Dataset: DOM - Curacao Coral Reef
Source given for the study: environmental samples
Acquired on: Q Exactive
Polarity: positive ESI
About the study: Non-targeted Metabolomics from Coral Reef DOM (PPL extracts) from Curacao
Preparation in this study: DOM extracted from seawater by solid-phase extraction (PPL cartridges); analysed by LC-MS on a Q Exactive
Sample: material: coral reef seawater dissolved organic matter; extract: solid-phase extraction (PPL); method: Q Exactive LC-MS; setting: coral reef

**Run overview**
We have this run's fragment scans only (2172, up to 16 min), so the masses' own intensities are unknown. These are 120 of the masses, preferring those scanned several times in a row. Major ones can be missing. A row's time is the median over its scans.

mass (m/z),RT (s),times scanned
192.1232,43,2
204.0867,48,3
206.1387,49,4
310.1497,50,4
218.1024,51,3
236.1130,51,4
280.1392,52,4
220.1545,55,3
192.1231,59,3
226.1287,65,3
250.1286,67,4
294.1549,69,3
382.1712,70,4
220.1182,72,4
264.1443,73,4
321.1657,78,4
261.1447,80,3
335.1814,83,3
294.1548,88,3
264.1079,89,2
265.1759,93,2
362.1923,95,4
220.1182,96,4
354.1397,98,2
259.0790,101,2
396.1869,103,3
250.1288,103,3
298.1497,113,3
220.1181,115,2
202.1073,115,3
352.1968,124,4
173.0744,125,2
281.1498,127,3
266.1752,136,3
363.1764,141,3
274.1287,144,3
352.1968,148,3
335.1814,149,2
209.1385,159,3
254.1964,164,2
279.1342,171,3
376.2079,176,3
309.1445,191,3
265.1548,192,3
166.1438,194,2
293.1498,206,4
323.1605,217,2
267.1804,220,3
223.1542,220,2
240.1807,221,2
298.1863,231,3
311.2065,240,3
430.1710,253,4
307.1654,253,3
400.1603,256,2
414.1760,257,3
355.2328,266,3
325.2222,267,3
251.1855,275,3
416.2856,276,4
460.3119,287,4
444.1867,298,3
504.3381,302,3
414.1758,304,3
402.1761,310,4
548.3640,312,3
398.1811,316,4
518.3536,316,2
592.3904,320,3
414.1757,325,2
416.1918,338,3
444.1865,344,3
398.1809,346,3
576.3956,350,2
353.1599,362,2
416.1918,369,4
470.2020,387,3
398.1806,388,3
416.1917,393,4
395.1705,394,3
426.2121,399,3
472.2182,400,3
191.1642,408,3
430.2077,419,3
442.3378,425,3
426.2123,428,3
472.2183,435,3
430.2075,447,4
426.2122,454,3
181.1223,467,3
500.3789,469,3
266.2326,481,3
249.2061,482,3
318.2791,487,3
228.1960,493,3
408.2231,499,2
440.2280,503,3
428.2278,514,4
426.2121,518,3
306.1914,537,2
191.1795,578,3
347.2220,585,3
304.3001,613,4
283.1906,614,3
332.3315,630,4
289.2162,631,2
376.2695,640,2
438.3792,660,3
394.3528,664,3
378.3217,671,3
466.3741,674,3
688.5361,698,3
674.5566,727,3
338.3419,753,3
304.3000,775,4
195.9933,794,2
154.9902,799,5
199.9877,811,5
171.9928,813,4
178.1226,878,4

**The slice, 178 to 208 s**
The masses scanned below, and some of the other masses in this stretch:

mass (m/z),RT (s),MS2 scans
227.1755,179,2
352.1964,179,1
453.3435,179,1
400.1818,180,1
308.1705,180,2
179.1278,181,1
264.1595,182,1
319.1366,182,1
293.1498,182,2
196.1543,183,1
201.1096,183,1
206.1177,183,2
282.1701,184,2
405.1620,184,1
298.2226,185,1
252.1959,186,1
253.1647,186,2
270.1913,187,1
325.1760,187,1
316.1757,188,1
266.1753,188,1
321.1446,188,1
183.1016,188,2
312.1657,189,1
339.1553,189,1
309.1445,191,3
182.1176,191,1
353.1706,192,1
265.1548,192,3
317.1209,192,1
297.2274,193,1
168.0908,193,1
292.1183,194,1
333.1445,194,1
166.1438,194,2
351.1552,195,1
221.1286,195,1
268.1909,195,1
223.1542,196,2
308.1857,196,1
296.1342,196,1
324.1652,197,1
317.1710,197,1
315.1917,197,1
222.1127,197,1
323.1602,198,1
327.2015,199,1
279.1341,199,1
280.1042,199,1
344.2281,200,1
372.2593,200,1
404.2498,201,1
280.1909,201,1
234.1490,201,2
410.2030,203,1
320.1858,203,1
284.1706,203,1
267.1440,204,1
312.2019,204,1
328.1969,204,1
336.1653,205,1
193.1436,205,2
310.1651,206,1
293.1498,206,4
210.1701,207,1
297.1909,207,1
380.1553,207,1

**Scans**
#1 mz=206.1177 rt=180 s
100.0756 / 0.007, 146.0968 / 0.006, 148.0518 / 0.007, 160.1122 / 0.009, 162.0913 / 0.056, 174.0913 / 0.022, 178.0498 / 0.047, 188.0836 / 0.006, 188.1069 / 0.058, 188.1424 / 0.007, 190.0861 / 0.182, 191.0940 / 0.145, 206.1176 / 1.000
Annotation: Composition C12H16NO2+; not identified further. Confidence 1.00.

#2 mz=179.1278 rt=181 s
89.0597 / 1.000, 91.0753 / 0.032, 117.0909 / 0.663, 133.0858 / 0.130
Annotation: Fragments: 133.0858 C6H13O3+, 117.0909 C6H13O2+, 89.0597 C4H9O2+. Composition C8H19O4+; not identified further. Confidence 1.00. Class: Organooxygen compounds.

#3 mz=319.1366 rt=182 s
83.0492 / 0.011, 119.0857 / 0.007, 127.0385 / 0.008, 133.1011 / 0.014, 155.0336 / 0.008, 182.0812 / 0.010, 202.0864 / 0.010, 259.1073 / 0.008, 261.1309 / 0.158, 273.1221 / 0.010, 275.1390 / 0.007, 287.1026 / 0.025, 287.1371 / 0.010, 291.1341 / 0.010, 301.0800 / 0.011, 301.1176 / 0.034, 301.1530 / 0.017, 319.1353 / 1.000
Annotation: Fragment formulas: 261.1309 C10H22NaO6+, 155.0336 C7H7O4+, 133.1011 C10H13+, 127.0385 C6H7O3+, 119.0857 C9H11+, 83.0492 C5H7O+. Ion formula probably C12H24NaO8+. Confidence 0.56.

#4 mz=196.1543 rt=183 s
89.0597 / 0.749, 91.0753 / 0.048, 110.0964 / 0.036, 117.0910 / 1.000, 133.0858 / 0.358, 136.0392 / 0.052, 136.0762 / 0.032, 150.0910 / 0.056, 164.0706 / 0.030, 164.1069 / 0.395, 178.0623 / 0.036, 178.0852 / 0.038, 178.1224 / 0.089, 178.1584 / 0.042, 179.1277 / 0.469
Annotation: Precursor loses NH3 to 179.1277. Fragments: 179.1277 C8H19O4+, 133.0858 C6H13O3+, 117.0910 C6H13O2+, 91.0753 C4H11O2+, 89.0597 C4H9O2+. [M+NH4]+ of C8H18O4, probably 2-[2-(2-Ethoxyethoxy)ethoxy]ethanol, CCOCCOCCOCCO. Confidence 0.71. Class: Organooxygen compounds.
Structure candidates for C8H18O4 [M+NH4]+, most likely first: 0.71 2-[2-(2-Ethoxyethoxy)ethoxy]ethanol, CCOCCOCCOCCO; 0.29 not listed

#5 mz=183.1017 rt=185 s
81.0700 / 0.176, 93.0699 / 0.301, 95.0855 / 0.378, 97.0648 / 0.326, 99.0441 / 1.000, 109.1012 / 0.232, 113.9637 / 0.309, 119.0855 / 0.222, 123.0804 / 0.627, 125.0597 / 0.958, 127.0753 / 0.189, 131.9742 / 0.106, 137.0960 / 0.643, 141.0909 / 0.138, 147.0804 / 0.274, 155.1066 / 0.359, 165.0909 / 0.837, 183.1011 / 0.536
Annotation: Fragment formulas: 165.0909 C10H13O2+, 125.0597 C7H9O2+, 99.0441 C5H7O2+. Composition C10H15O3+; not identified further. Confidence 1.00.

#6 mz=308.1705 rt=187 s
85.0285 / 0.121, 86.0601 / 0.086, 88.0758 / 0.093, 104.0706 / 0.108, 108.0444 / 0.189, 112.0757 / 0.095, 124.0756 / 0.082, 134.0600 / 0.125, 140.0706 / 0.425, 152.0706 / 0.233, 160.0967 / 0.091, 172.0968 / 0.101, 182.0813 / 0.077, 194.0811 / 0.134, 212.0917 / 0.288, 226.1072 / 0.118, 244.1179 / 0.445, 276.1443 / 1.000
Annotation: Ion formula probably C13H26NO7+. Another ion of the same compound would help confirm this. Confidence 0.61.

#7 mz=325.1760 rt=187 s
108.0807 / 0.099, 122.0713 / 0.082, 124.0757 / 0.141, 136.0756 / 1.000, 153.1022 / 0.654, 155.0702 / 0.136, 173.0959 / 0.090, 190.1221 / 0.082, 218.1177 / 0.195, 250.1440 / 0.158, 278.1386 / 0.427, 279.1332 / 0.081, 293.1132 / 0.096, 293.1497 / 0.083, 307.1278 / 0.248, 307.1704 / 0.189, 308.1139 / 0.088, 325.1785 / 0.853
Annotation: Precursor loses C2H5NO2 to 250.1440. By mass alone: 155.0702 C8H11O3+, 153.1022 C8H13N2O+, 136.0756 C8H10NO+, 124.0757 C7H10NO+, 108.0807 C7H10N+. Formula candidates: C16H25N2O5+ 0.82. Top candidate: [M+H]+ of C16H24N2O5. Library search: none.

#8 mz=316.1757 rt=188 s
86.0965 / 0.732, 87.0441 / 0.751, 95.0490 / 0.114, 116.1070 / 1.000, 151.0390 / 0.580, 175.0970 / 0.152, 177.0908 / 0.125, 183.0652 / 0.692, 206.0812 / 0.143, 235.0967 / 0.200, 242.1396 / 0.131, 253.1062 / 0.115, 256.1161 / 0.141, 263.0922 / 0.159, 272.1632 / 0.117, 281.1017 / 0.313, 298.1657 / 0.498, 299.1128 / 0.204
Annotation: Ion formula probably C15H26NO6+. Confidence 0.87.

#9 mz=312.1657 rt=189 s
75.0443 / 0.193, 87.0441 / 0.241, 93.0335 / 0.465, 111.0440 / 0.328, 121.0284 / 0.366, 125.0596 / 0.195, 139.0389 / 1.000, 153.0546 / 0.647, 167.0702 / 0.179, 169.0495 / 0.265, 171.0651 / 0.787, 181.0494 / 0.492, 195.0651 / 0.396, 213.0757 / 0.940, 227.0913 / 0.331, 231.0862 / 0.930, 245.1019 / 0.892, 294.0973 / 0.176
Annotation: Likely formula C12H22O8 ([M+NH4]+, ion C12H26NO8+). Confidence 0.92.

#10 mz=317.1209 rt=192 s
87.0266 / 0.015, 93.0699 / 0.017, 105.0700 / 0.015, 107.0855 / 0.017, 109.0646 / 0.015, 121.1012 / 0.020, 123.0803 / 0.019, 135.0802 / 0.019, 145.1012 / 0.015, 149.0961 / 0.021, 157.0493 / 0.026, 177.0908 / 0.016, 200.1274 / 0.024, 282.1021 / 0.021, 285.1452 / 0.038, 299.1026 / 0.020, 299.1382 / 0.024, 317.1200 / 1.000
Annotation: Elutes with scan 9, and together they fit one molecule, C12H22O8, as [M+NH4]+ there and [M+Na]+ here. So this ion is probably C12H22NaO8+.

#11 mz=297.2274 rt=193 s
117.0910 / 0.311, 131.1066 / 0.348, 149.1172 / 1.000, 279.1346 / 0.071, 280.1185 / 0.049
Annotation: Composition C14H33O6+; not identified further. Confidence 0.98.

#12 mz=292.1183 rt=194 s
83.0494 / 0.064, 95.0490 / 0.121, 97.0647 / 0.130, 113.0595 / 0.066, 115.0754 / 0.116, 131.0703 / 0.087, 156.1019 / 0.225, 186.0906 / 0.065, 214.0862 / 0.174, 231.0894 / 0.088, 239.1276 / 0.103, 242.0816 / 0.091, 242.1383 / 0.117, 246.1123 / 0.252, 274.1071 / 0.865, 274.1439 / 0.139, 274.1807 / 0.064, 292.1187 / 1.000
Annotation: Composition C15H18NO5+; not identified further. Confidence 1.00.

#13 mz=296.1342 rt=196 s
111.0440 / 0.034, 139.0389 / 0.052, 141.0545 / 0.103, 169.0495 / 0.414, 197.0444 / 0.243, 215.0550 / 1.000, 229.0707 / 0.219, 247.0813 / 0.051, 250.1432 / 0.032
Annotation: Likely formula C11H18O8 ([M+NH4]+, ion C11H22NO8+). Confidence 0.90.

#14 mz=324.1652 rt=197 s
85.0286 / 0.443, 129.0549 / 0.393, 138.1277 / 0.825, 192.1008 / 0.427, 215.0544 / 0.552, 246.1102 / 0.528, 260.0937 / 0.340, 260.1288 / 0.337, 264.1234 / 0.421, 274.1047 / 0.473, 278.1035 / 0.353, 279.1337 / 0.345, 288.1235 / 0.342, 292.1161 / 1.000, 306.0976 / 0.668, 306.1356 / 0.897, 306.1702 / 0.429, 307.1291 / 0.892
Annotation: Ion formula probably C13H26NO8+. The call may need more than this one scan.

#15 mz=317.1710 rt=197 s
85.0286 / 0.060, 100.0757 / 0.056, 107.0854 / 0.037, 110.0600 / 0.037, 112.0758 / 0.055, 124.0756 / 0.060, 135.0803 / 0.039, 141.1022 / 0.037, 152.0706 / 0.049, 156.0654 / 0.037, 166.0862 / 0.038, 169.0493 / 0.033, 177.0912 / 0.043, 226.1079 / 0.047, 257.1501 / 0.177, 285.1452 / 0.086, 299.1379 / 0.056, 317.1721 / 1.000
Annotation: Precursor loses CH4O to 285.1452, C2H4O2 to 257.1501, C3H9NO2 to 226.1079. Fragment formulas: 285.1452 C13H21N2O5+, 257.1501 C12H21N2O4+, 124.0756 C7H10NO+, 112.0758 C6H10NO+, 100.0757 C5H10NO+, 85.0286 C4H5O2+. Ion formula probably C14H25N2O6+. Confidence 0.58.

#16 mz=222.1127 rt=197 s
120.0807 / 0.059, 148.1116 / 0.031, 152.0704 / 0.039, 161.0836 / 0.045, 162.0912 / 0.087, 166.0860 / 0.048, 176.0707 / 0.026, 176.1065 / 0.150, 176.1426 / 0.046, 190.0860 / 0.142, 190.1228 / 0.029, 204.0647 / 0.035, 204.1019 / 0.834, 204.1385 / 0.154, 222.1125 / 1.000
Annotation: Composition C12H16NO3+; not identified further. Confidence 1.00.

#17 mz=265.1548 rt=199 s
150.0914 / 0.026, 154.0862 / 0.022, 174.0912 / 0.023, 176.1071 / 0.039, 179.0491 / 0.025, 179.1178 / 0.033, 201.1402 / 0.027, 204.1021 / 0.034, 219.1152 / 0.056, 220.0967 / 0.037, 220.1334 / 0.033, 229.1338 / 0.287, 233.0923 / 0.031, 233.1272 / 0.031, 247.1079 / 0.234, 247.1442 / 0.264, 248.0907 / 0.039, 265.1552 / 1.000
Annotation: Composition C14H21N2O3+; not identified further. Confidence 0.99.

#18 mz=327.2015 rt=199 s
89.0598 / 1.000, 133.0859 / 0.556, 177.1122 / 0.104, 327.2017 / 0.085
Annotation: Composition C14H31O8+; not identified further. Confidence 1.00. Class: Organooxygen compounds.

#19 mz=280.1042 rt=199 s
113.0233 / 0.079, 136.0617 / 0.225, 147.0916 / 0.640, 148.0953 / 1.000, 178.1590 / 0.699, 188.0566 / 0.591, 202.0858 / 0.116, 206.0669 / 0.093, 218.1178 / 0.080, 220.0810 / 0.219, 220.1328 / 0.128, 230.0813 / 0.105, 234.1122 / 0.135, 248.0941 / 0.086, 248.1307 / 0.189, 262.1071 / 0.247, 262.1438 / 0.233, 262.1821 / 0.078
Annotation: Composition C11H14N5O4+; not identified further. This scan alone may not settle the call.

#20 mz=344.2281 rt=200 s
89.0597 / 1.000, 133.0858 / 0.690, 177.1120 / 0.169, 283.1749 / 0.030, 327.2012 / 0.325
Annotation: Assigned ions: 327.2012 C14H31O8+, 177.1120 C8H17O4+, 133.0858 C6H13O3+, 89.0597 C4H9O2+. C14H30O8, seen as [M+NH4]+; assigned to heptaethylene glycol, OCCOCCOCCOCCOCCOCCOCCO. Confidence 0.96. Class: Organooxygen compounds.
Structure candidates for C14H30O8 [M+NH4]+, most likely first: 0.96 heptaethylene glycol, OCCOCCOCCOCCOCCOCCOCCO; 0.04 not listed

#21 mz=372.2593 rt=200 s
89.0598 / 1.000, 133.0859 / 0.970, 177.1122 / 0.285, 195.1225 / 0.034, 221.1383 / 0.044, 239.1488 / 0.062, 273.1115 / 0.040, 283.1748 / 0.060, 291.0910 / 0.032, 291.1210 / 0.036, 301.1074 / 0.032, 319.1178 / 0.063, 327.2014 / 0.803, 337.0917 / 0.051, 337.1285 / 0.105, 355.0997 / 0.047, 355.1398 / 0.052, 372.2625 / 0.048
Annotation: Likely formula C16H34O8 ([M+NH4]+, ion C16H38NO8+). Confidence 0.96. Class: Organooxygen compounds.
Structure candidates for C16H34O8 [M+NH4]+, most likely first: 0.20 CCOCCOCCOCCOCCOCCOCCOCCO; 0.80 not listed

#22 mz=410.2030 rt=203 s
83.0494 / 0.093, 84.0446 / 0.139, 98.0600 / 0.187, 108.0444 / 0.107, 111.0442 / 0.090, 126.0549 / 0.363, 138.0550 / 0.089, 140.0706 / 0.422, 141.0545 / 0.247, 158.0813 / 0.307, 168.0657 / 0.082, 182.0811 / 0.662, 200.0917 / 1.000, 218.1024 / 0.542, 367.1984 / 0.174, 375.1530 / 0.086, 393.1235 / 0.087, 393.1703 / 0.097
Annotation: By mass alone: 158.0813 C7H12NO3+, 141.0545 C7H9O3+, 140.0706 C7H10NO2+, 126.0549 C6H8NO2+, 98.0600 C5H8NO+. Formula candidates: C17H32NO10+ 0.24. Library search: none.

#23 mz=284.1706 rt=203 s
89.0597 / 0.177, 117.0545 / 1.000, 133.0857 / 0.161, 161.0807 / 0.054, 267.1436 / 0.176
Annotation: Precursor loses NH3 to 267.1436. [M+NH4]+ of C11H22O7; best candidate, uncertain: COC(=O)COCCOCCOCCOCCO. Confidence 0.69. Class: Carboxylic acids and derivatives.
Structure candidates for C11H22O7 [M+NH4]+, most likely first: 0.69 COC(=O)COCCOCCOCCOCCO; 0.31 not listed

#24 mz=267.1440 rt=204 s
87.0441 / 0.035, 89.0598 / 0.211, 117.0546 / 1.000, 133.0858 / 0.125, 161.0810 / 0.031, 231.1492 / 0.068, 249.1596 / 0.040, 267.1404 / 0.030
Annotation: Elutes with scan 23, and together they fit one molecule, C11H22O7, as [M+NH4]+ there and [M+H]+ here. The ion is then C11H23O7+.
Structure candidates for C11H22O7 [M+H]+, most likely first: 0.37 COC(=O)COCCOCCOCCOCCO; 0.63 not listed

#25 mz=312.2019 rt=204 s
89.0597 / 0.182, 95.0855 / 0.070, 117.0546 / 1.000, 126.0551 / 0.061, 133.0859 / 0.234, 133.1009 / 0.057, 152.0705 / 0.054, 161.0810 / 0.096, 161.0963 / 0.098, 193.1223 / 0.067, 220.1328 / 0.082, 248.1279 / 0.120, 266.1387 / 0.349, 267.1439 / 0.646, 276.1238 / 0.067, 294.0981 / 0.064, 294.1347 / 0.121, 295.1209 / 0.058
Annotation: Assigned ions: 267.1439 C11H23O7+, 133.0859 C6H13O3+, 117.0546 C5H9O3+, 89.0597 C4H9O2+. Likely formula C13H26O7 ([M+NH4]+, ion C13H30NO7+). Confidence 0.97.
Structure candidates for C13H26O7 [M+NH4]+, most likely first: 0.11 CCOCCOCCOCCOCCOCC(=O)OC; 0.89 not listed

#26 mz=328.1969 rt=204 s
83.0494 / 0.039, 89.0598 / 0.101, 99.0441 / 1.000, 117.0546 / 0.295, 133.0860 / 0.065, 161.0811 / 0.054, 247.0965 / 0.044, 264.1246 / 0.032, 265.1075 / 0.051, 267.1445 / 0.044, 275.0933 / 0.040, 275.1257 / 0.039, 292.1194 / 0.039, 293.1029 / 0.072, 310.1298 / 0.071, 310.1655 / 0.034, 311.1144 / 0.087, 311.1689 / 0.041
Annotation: Fragments: 133.0860 C6H13O3+, 117.0546 C5H9O3+, 99.0441 C5H7O2+, 89.0598 C4H9O2+. Likely formula C13H26O8 ([M+NH4]+, ion C13H30NO8+). Confidence 0.97.

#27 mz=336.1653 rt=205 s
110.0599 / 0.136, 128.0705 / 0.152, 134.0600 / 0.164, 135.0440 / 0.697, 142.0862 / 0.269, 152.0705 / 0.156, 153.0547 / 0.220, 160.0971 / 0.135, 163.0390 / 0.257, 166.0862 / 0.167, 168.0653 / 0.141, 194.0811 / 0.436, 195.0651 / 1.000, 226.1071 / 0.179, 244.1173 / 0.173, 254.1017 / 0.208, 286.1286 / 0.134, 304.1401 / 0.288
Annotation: Reads as calcium adduct ion (CaC9H29N4O5Na+). Confidence 0.53.

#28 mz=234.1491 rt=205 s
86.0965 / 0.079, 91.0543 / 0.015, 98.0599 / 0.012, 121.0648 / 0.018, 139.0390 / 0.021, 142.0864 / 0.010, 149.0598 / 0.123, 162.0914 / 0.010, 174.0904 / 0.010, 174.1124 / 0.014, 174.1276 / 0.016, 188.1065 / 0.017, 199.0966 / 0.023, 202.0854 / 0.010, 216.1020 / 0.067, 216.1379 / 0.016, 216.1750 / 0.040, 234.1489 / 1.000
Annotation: Composition C14H20NO2+; not identified further. Confidence 0.99.

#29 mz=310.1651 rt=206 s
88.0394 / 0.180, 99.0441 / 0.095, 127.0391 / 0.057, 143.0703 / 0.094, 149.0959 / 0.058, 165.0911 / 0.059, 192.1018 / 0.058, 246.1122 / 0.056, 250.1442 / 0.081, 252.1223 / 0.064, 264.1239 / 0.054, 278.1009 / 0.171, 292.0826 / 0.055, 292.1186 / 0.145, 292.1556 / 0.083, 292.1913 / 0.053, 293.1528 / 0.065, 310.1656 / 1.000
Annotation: Fragments: 143.0703 C7H11O3+, 99.0441 C5H7O2+, 88.0394 C3H6NO2+. Composition C16H24NO5+; not identified further. Confidence 0.91.

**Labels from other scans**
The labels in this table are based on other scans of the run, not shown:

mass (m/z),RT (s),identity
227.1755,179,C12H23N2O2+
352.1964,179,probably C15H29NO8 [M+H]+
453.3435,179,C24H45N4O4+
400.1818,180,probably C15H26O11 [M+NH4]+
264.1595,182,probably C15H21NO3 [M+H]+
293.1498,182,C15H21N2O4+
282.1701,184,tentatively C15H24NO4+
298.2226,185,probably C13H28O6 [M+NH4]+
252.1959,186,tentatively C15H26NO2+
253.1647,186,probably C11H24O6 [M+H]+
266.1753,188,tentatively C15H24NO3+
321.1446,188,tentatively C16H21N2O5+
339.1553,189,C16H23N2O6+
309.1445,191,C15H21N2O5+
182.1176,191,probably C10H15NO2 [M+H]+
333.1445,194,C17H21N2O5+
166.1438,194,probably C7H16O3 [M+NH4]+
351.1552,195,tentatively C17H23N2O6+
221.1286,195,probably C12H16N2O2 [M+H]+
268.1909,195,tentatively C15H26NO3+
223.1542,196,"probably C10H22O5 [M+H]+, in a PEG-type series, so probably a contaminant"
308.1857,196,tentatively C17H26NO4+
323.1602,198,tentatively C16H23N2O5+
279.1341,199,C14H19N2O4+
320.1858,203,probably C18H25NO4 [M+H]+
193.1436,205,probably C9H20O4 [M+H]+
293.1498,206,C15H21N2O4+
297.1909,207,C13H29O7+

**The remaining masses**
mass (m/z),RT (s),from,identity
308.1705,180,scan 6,tentatively C13H26NO7+
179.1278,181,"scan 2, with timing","probably [M+H]+ of the molecule that gives 196.1543 (likely 2-[2-(2-Ethoxyethoxy)ethoxy]ethanol), usually a lab contaminant"
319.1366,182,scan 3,tentatively C12H24NaO8+
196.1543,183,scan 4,"likely 2-[2-(2-Ethoxyethoxy)ethoxy]ethanol, C8H18O4 [M+NH4]+, usually a lab contaminant"
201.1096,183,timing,"probably [M+Na]+ of the molecule that gives 196.1543 (likely 2-[2-(2-Ethoxyethoxy)ethoxy]ethanol), usually a lab contaminant"
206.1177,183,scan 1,C12H16NO2+
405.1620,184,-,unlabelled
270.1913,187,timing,probably [M+NH4]+ of the molecule that gives 253.1647 (C11H24O6)
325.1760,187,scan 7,unlabelled
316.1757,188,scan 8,tentatively C15H26NO6+
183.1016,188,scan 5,C10H15O3+
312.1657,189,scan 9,probably C12H22O8 [M+NH4]+
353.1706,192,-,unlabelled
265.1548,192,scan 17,C14H21N2O3+
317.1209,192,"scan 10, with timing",probably [M+Na]+ of the molecule that gives 312.1657 (C12H22O8)
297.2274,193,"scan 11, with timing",probably [2M+H]+ of the molecule that gives 166.1438 (C7H16O3)
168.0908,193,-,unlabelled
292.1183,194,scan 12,C15H18NO5+
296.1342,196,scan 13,probably C11H18O8 [M+NH4]+
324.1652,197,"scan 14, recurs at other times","tentatively C13H26NO8+ (perhaps background, or a peak's tail)"
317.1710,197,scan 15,tentatively C14H25N2O6+
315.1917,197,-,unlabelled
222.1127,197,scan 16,C12H16NO3+
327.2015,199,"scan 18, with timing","probably [M+H]+ of the molecule that gives 344.2281 (heptaethylene glycol), usually a lab contaminant"
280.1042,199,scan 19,probably C11H14N5O4+
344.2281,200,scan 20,"heptaethylene glycol, C14H30O8 [M+NH4]+, usually a lab contaminant"
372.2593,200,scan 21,probably C16H34O8 [M+NH4]+
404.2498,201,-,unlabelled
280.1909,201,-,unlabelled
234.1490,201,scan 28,C14H20NO2+
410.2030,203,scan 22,unlabelled
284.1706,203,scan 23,"tentatively COC(=O)COCCOCCOCCOCCO, C11H22O7 [M+NH4]+, usually a lab contaminant"
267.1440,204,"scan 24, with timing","probably [M+H]+ of the molecule that gives 284.1706 (tentatively COC(=O)COCCOCCOCCOCCO), usually a lab contaminant"
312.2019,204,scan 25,"probably C13H26O7 [M+NH4]+, in a PEG-type series, so probably a contaminant"
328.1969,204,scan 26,"probably C13H26O8 [M+NH4]+, in a PEG-type series, so probably a contaminant"
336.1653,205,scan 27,probably a calcium adduct ion
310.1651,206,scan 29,C16H24NO5+
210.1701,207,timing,probably [M+NH4]+ of the molecule that gives 193.1436 (C9H20O4)
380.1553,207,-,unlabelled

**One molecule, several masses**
- At 183 s, 3 masses probably come from one molecule, likely 2-[2-(2-Ethoxyethoxy)ethoxy]ethanol (C8H18O4), usually a lab contaminant: 196.1543 [M+NH4]+, 179.1278 [M+H]+ and 201.1096 [M+Na]+.
- At 186 s, 2 masses probably come from one molecule, C11H24O6: 253.1647 [M+H]+ and 270.1913 [M+NH4]+.
- At 189 s, 2 masses probably come from one molecule, C12H22O8: 312.1657 [M+NH4]+ and 317.1209 [M+Na]+.
- At 194 s, 2 masses probably come from one molecule, C7H16O3: 166.1438 [M+NH4]+ and 297.2274 [2M+H]+.
- At 200 s, 2 masses probably come from one molecule, heptaethylene glycol (C14H30O8), usually a lab contaminant: 344.2281 [M+NH4]+ and 327.2015 [M+H]+.
- At 203 s, 2 masses probably come from one molecule, tentatively COC(=O)COCCOCCOCCOCCO (C11H22O7), usually a lab contaminant: 284.1706 [M+NH4]+ and 267.1440 [M+H]+.
- At 205 s, 2 masses probably come from one molecule, C9H20O4: 193.1436 [M+H]+ and 210.1701 [M+NH4]+.